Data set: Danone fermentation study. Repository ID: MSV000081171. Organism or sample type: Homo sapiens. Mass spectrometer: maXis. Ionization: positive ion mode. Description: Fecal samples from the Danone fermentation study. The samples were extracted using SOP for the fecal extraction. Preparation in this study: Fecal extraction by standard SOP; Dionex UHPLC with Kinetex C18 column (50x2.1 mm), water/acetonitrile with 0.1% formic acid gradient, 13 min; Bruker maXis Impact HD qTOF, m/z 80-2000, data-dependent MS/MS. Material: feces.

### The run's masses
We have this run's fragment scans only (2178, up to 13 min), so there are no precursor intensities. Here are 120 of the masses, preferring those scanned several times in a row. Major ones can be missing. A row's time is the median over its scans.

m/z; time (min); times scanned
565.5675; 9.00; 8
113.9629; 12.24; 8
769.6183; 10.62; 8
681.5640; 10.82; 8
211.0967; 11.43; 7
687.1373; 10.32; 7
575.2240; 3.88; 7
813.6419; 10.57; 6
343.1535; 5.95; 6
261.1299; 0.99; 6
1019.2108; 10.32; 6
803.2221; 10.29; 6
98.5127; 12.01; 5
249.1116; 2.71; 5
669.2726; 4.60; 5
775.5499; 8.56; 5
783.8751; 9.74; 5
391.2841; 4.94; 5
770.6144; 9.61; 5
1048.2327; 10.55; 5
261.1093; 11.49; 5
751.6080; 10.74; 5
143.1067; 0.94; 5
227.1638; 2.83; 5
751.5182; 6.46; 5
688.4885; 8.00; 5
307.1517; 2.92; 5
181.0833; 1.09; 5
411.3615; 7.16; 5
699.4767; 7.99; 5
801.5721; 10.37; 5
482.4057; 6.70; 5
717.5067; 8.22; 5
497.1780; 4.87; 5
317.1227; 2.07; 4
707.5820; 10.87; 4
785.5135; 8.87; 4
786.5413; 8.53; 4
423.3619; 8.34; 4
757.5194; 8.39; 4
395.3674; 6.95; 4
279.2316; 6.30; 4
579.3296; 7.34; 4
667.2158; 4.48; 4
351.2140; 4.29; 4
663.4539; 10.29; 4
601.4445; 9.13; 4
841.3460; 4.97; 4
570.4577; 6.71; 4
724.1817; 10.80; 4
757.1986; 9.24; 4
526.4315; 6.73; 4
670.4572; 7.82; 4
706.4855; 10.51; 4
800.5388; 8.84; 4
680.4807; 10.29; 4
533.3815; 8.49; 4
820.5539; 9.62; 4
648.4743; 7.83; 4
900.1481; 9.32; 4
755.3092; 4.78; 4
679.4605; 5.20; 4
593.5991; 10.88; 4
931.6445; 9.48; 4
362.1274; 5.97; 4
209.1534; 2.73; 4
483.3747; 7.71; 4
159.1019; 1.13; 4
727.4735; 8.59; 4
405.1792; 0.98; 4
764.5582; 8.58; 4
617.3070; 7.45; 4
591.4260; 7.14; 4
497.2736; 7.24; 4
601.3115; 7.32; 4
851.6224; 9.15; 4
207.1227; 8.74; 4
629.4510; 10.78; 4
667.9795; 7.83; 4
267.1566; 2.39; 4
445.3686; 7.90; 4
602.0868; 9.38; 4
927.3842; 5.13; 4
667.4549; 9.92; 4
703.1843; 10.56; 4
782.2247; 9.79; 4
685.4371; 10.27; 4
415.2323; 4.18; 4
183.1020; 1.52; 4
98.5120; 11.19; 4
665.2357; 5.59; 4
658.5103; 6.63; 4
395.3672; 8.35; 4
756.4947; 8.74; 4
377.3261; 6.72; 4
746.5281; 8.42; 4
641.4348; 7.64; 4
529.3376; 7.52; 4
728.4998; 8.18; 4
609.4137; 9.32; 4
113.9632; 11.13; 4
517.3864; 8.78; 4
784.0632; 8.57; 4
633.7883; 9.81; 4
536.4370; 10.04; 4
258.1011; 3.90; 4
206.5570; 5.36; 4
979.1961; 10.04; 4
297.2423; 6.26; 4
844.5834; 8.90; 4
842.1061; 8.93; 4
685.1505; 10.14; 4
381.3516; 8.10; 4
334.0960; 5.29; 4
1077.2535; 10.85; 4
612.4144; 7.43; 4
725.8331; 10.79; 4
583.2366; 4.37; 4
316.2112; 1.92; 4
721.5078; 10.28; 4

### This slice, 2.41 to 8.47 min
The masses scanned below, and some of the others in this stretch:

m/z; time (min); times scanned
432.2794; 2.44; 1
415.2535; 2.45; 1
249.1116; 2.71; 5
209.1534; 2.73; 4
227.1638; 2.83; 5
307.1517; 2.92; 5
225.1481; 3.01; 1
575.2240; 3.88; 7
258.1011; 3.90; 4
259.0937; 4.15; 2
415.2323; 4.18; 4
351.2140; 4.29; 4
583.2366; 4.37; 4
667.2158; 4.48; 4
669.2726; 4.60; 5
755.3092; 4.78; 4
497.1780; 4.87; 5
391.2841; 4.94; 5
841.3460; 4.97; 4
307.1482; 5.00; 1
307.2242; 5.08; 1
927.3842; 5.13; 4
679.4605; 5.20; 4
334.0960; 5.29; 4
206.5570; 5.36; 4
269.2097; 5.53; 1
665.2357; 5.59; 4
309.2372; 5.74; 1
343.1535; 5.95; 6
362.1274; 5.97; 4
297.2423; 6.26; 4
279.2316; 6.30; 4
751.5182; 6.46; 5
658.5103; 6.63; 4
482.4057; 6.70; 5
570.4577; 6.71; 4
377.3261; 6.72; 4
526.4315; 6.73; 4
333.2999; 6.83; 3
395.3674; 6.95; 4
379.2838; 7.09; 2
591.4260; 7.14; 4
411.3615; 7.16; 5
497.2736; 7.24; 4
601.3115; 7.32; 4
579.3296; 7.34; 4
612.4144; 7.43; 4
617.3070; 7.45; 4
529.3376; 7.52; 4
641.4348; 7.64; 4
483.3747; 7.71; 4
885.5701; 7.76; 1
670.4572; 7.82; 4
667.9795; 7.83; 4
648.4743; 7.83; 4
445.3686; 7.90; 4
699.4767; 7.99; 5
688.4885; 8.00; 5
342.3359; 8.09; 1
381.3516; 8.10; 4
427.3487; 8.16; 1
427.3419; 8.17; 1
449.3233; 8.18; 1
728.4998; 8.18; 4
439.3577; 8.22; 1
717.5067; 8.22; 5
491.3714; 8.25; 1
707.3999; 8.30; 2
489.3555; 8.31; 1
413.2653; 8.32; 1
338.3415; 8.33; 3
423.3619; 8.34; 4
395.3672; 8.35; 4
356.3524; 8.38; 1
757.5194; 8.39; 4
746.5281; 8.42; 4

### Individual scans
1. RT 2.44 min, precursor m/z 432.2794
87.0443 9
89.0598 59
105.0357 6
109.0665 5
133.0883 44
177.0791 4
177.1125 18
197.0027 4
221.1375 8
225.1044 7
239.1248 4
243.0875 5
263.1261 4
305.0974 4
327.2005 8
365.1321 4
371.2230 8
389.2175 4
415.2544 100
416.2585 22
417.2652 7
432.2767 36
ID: Composition C18H42NO10+; not identified further. Class: Organooxygen compounds.
Annotated peaks: 87.0443 C4H7O2+ | 89.0598 C4H9O2+ | 177.1125 C8H17O4+ | 221.1375 C10H21O5+ | 327.2005 C14H31O8+ | 415.2544 C18H39O10+ | 432.2767 precursor

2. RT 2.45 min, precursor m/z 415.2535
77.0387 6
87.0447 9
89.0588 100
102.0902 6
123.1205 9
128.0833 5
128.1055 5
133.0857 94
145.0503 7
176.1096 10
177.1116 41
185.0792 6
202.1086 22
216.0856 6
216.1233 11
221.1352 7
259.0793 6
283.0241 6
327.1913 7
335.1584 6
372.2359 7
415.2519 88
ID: Likely Nonaethylene glycol, OCCOCCOCCOCCOCCOCCOCCOCCOCCO (C18H38O10, [M+H]+).
Annotated peaks: 77.0387 C6H5+ | 87.0447 C4H7O2+ | 89.0588 C4H9O2+ from *CCOCCO | 133.0857 C6H13O3+ from *CCOCCOCCO | 145.0503 C6H9O4+ | 177.1116 C8H17O4+ from *CCOCCOCCOCCO | 415.2519 precursor
Candidates for C18H38O10 [M+H]+, with the chance of each: Nonaethylene glycol, OCCOCCOCCOCCOCCOCCOCCOCCOCCO 74% | something else 26%

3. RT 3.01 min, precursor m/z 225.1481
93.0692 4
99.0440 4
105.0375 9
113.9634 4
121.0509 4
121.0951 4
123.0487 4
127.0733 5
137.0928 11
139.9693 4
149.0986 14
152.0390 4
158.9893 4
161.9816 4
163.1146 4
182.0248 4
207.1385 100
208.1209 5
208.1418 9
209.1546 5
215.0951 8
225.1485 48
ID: Composition C13H21O3+; not identified further.
Annotated peaks: 207.1385 C13H19O2+ | 225.1485 precursor

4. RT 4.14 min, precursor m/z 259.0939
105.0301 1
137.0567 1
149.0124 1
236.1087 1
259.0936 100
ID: Composition C13H16NaO4+; not identified further.
Annotated peaks: 105.0301 C5H6NaO+ | 137.0567 C6H10NaO2+ | 259.0936 precursor
Candidates for C13H16O4 [M+Na]+, with the chance of each: CCCOC(=O)C(C)OC(=O)c1ccccc1 (in silico) 4% | (2-methoxyoxan-3-yl) benzoate, COC1OCCCC1OC(=O)c1ccccc1 4% | (5-methoxyoxolan-3-yl)methyl benzoate, COC1CC(COC(=O)c2ccccc2)CO1 3% | something else 89%

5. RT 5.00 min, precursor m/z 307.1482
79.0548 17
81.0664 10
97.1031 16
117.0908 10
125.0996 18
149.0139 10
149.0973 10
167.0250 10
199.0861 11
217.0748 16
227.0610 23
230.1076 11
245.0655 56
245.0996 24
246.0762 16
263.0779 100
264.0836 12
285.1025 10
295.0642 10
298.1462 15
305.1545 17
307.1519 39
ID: Low-mass fragments fit 79.0548 C6H7+.

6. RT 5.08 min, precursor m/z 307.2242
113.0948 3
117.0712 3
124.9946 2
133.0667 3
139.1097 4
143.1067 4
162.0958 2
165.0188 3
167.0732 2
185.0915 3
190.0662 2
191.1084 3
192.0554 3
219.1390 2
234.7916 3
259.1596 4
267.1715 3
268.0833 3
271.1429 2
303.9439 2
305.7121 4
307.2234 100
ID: Composition C17H32NaO3+; not identified further. Another ion of the same compound would help confirm this.

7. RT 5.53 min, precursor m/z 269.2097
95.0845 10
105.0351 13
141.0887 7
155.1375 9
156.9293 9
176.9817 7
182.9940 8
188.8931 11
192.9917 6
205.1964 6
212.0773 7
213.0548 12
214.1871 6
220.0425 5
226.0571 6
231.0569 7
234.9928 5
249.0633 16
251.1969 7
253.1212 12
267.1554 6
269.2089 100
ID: Ion formula probably C16H29O3+. This scan alone may not settle the call.

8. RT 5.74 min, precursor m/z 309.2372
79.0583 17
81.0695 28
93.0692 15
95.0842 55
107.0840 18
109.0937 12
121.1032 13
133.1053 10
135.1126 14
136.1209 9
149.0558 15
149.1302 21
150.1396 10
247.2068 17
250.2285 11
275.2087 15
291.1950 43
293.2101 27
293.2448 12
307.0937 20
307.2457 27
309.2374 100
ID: Low-mass fragments fit 135.1126 C5H15N2O2+, 93.0692 C7H9+, 81.0695 C6H9+.

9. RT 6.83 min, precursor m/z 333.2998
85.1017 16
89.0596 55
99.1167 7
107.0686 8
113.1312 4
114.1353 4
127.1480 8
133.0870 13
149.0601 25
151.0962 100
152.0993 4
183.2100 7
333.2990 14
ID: Composition C19H41O4+; not identified further.
Annotated peaks: 85.1017 C6H13+ | 99.1167 C7H15+ | 127.1480 C9H19+ | 151.0962 C6H15O4+ | 183.2100 C13H27+ | 333.2990 precursor

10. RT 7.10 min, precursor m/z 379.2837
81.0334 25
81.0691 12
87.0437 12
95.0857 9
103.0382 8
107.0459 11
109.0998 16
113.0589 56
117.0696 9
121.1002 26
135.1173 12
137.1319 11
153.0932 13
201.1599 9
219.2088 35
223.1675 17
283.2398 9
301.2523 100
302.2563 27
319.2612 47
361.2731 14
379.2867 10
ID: Composition C23H39O4+; not identified further.
Annotated peaks: 81.0334 C5H5O+ | 81.0691 C6H9+ | 87.0437 C4H7O2+ | 95.0857 C7H11+ | 103.0382 C4H7O3+ | 113.0589 C6H9O2+ | 117.0696 C9H9+ | 121.1002 C9H13+ | 135.1173 C10H15+ | 137.1319 C10H17+ | 301.2523 C21H33O+ | 319.2612 C21H35O2+ | 361.2731 C23H37O3+ | 379.2867 precursor

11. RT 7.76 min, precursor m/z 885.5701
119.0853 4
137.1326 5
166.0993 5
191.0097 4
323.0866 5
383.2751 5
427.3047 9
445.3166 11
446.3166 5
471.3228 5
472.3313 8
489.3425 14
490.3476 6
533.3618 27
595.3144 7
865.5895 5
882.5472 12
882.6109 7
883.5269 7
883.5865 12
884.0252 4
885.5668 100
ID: Low-mass fragments fit 137.1326 C10H17+, 119.0853 C9H11+.

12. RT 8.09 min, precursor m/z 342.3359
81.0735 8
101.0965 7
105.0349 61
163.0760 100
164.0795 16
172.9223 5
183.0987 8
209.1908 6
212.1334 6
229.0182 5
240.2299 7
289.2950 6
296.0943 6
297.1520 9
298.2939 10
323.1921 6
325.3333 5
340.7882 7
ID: Ion formula probably C21H44NO2+.

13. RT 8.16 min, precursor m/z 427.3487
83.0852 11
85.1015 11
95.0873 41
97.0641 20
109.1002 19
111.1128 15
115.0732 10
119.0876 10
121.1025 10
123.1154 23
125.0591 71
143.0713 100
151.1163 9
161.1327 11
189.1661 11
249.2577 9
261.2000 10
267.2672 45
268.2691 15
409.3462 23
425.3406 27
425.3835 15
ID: Low-mass fragments fit 161.1327 C12H17+, 109.1002 C8H13+, 85.1015 C6H13+, 83.0852 C6H11+.

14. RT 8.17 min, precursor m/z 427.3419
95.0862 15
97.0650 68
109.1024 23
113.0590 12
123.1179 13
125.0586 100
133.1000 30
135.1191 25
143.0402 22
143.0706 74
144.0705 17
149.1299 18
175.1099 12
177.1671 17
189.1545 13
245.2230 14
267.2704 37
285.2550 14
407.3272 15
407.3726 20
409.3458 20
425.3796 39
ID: Ion formula probably C25H47O5+.

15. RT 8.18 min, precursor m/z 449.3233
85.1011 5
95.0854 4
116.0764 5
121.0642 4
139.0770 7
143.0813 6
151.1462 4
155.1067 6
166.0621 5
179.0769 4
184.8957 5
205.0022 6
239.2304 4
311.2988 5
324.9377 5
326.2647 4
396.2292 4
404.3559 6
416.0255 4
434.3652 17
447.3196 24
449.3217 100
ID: Ion formula probably C25H46NaO5+. Another ion of the same compound would help confirm this.

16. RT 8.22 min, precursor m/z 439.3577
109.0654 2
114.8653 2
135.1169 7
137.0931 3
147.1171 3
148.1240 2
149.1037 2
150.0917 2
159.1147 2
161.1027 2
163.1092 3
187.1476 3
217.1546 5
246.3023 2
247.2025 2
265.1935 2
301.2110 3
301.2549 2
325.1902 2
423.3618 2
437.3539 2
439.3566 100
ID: Composition C30H47O2+; not identified further.

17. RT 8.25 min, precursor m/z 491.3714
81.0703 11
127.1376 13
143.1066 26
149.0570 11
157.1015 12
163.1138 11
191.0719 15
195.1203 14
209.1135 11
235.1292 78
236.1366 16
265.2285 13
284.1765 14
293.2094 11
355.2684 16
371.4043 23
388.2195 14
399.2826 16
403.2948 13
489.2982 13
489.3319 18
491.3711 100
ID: Low-mass fragments fit 157.1015 C12H13+, 143.1066 C8H15O2+, 81.0703 C6H9+.

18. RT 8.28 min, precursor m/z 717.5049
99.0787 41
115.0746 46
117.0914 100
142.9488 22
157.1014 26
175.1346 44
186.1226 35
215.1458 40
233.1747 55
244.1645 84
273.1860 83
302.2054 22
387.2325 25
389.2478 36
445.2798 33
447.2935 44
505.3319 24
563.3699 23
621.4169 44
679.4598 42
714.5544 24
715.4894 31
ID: Low-mass fragments fit 157.1014 C12H13+, 117.0914 C6H13O2+.

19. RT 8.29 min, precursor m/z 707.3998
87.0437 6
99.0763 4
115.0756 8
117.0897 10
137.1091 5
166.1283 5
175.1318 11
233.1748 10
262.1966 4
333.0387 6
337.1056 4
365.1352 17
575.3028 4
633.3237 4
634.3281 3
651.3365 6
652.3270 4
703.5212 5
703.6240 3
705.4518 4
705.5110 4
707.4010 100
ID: Precursor loses C4H8 to 651.3365. Low-mass fragments fit 115.0756 C6H11O2+, 87.0437 C4H7O2+.

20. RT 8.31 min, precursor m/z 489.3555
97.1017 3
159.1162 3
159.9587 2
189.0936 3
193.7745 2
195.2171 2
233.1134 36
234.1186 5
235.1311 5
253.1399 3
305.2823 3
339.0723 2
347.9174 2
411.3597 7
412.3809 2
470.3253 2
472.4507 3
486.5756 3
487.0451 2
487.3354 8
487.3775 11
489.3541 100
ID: Ion formula probably C30H49O5+. This scan alone may not settle the call.

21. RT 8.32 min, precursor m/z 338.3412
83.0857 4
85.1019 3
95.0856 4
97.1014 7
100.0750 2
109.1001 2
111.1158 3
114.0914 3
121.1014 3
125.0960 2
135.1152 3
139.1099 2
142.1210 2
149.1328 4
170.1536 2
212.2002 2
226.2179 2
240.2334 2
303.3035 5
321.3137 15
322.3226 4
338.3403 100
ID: Composition C22H44NO+; not identified further. Class: Fatty Acyls.
Annotated peaks: 83.0857 C6H11+ | 85.1019 C6H13+ | 95.0856 C7H11+ | 97.1014 C7H13+ | 100.0750 C5H10NO+ | 109.1001 C8H13+ | 111.1158 C8H15+ | 114.0914 C6H12NO+ | 121.1014 C9H13+ | 125.0960 C8H13O+ | 149.1328 C11H17+ | 170.1536 C10H20NO+ | 212.2002 C13H26NO+ | 303.3035 C22H39+ | 321.3137 C22H41O+ | 338.3403 precursor

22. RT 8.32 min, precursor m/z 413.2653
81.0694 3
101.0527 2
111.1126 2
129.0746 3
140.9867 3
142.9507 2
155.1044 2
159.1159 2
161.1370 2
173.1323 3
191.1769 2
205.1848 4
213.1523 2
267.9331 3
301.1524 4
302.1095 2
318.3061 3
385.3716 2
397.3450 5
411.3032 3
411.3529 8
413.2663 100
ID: Ion formula probably C24H38NaO4+. This scan alone may not settle the call.

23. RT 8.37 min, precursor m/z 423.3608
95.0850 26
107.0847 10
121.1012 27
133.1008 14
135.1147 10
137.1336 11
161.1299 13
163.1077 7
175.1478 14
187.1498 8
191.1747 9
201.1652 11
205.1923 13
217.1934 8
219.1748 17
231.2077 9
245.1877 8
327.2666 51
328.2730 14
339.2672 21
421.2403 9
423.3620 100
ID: Ion C30H47O+, likely [M+H]+ of C30H46O; structure open.
Annotated peaks: 95.0850 C7H11+ | 107.0847 C8H11+ | 121.1012 C9H13+ | 133.1008 C10H13+ | 175.1478 C13H19+ | 219.1748 C15H23O+ | 327.2666 C23H35O+ | 339.2672 C24H35O+ | 423.3620 precursor

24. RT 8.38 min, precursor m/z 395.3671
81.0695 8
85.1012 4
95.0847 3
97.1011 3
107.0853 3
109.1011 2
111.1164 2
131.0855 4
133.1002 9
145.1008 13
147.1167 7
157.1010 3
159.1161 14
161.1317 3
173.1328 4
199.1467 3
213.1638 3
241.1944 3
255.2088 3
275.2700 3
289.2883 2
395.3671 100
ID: Ion formula probably C29H47+.
Annotated peaks: 81.0695 C6H9+ | 85.1012 C6H13+ | 95.0847 C7H11+ | 97.1011 C7H13+ | 107.0853 C8H11+ | 109.1011 C8H13+ | 111.1164 C8H15+ | 131.0855 C10H11+ | 133.1002 C10H13+ | 145.1008 C11H13+ | 147.1167 C11H15+ | 157.1010 C12H13+ | 159.1161 C12H15+ | 161.1317 C12H17+ | 173.1328 C13H17+ | 199.1467 C15H19+ | 213.1638 C16H21+ | 241.1944 C18H25+ | 289.2883 C21H37+ | 395.3671 precursor
Candidates, with the chance of each: Ikshusterol, CCC(CCC(C)C1CCC2C3C(O)C=C4CC(O)CCC4(C)C3CCC12C)C(C)C as [M+H-2H2O]+ 19% | Stigmast-4-ene-3,6-diol, CCC(CCC(C)C1CCC2C3CC(O)C4=CC(O)CCC4(C)C3CCC12C)C(C)C as [M+H-2H2O]+ 4% | CCC(CCC(C)C1CCC2C3C=CC4=CC=CCC4(C)C3CCC12C)C(C)C as [M+H]+ 4% | something else 73%

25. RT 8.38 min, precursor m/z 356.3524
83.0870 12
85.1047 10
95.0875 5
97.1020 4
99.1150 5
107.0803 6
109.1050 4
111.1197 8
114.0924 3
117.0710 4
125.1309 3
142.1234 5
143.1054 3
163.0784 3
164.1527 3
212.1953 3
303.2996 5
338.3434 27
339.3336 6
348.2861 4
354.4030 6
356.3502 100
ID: Ion C22H46NO2+, likely [M+H]+ of C22H45NO2; structure open.

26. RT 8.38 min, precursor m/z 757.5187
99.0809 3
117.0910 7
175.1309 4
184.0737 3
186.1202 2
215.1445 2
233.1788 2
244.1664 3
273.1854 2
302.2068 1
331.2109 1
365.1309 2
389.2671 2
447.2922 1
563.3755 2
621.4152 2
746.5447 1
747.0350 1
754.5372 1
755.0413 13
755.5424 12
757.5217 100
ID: Low-mass fragments fit 117.0910 C6H13O2+, 99.0809 C6H11O+.

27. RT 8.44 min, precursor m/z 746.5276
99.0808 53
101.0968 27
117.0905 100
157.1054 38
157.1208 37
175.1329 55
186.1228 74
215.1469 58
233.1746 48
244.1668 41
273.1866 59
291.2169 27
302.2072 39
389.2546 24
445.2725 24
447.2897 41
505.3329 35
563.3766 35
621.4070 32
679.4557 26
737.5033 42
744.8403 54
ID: Low-mass fragments fit 101.0968 C6H13O+, 99.0808 C6H11O+.

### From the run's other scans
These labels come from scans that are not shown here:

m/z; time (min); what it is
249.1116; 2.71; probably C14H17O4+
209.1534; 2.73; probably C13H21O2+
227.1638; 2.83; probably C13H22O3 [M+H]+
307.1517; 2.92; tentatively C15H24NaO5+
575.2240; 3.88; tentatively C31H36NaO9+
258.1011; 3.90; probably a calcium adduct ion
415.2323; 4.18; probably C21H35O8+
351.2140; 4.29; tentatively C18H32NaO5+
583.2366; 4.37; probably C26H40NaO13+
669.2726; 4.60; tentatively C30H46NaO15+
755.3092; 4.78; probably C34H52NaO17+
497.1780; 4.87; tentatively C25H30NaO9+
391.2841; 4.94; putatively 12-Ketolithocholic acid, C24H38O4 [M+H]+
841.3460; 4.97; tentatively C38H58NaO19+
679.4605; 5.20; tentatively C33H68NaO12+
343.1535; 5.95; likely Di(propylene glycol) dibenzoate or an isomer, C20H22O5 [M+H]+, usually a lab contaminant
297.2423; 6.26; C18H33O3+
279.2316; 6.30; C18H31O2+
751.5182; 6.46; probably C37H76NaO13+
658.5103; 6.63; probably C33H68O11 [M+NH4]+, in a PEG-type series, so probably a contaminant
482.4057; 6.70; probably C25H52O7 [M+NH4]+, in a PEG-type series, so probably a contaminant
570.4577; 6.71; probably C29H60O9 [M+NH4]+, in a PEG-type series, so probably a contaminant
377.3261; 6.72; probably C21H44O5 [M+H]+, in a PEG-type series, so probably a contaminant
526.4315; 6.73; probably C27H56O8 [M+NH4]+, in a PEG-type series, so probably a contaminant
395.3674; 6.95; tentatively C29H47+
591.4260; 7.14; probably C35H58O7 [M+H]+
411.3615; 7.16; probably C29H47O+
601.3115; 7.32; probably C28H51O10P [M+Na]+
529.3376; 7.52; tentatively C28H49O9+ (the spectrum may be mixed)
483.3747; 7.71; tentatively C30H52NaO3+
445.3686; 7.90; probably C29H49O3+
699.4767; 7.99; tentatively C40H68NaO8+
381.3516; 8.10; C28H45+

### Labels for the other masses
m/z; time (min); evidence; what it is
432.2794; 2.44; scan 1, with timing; probably [M+NH4]+ of the molecule that gives 415.2535 (likely Nonaethylene glycol), usually a lab contaminant
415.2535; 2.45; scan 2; likely Nonaethylene glycol, C18H38O10 [M+H]+, usually a lab contaminant
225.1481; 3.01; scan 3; C13H21O3+
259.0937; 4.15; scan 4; C13H16NaO4+
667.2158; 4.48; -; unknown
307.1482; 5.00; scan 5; unknown
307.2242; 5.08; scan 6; probably C17H32NaO3+
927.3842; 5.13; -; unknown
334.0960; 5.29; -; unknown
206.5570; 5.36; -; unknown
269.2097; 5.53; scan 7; tentatively C16H29O3+
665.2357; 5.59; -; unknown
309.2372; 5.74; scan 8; unknown
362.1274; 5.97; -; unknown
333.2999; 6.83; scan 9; C19H41O4+, in a PEG-type series, so probably a contaminant
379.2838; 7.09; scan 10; C23H39O4+
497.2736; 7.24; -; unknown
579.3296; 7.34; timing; probably [M+H]+ of the molecule that gives 601.3115 (C28H51O10P)
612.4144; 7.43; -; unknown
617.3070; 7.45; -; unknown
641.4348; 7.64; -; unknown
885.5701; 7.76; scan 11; unknown
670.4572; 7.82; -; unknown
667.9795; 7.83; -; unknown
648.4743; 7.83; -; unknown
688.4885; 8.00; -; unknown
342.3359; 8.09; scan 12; tentatively C21H44NO2+
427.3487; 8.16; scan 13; unknown
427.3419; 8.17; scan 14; tentatively C25H47O5+
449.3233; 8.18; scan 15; tentatively C25H46NaO5+
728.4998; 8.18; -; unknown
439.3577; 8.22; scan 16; probably C30H47O2+
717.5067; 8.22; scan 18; unknown
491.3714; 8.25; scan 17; unknown
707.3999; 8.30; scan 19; unknown
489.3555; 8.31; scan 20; tentatively C30H49O5+
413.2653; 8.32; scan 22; tentatively C24H38NaO4+
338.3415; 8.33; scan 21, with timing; probably [M+H-H2O]+ of the molecule that gives 356.3524 (C22H45NO2)
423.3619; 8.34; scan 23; probably C30H46O [M+H]+
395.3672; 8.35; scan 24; tentatively C29H47+
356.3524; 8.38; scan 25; probably C22H45NO2 [M+H]+
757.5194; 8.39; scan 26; unknown
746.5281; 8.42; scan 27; unknown

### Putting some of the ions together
- At 2.45 min, 2 masses probably come from one molecule, likely Nonaethylene glycol (C18H38O10), usually a lab contaminant: 415.2535 [M+H]+ and 432.2794 [M+NH4]+.
- At 7.32 min, 2 masses probably come from one molecule, C28H51O10P: 601.3115 [M+Na]+ and 579.3296 [M+H]+.
- At 8.38 min, 2 masses probably come from one molecule, C22H45NO2: 356.3524 [M+H]+ and 338.3415 [M+H-H2O]+.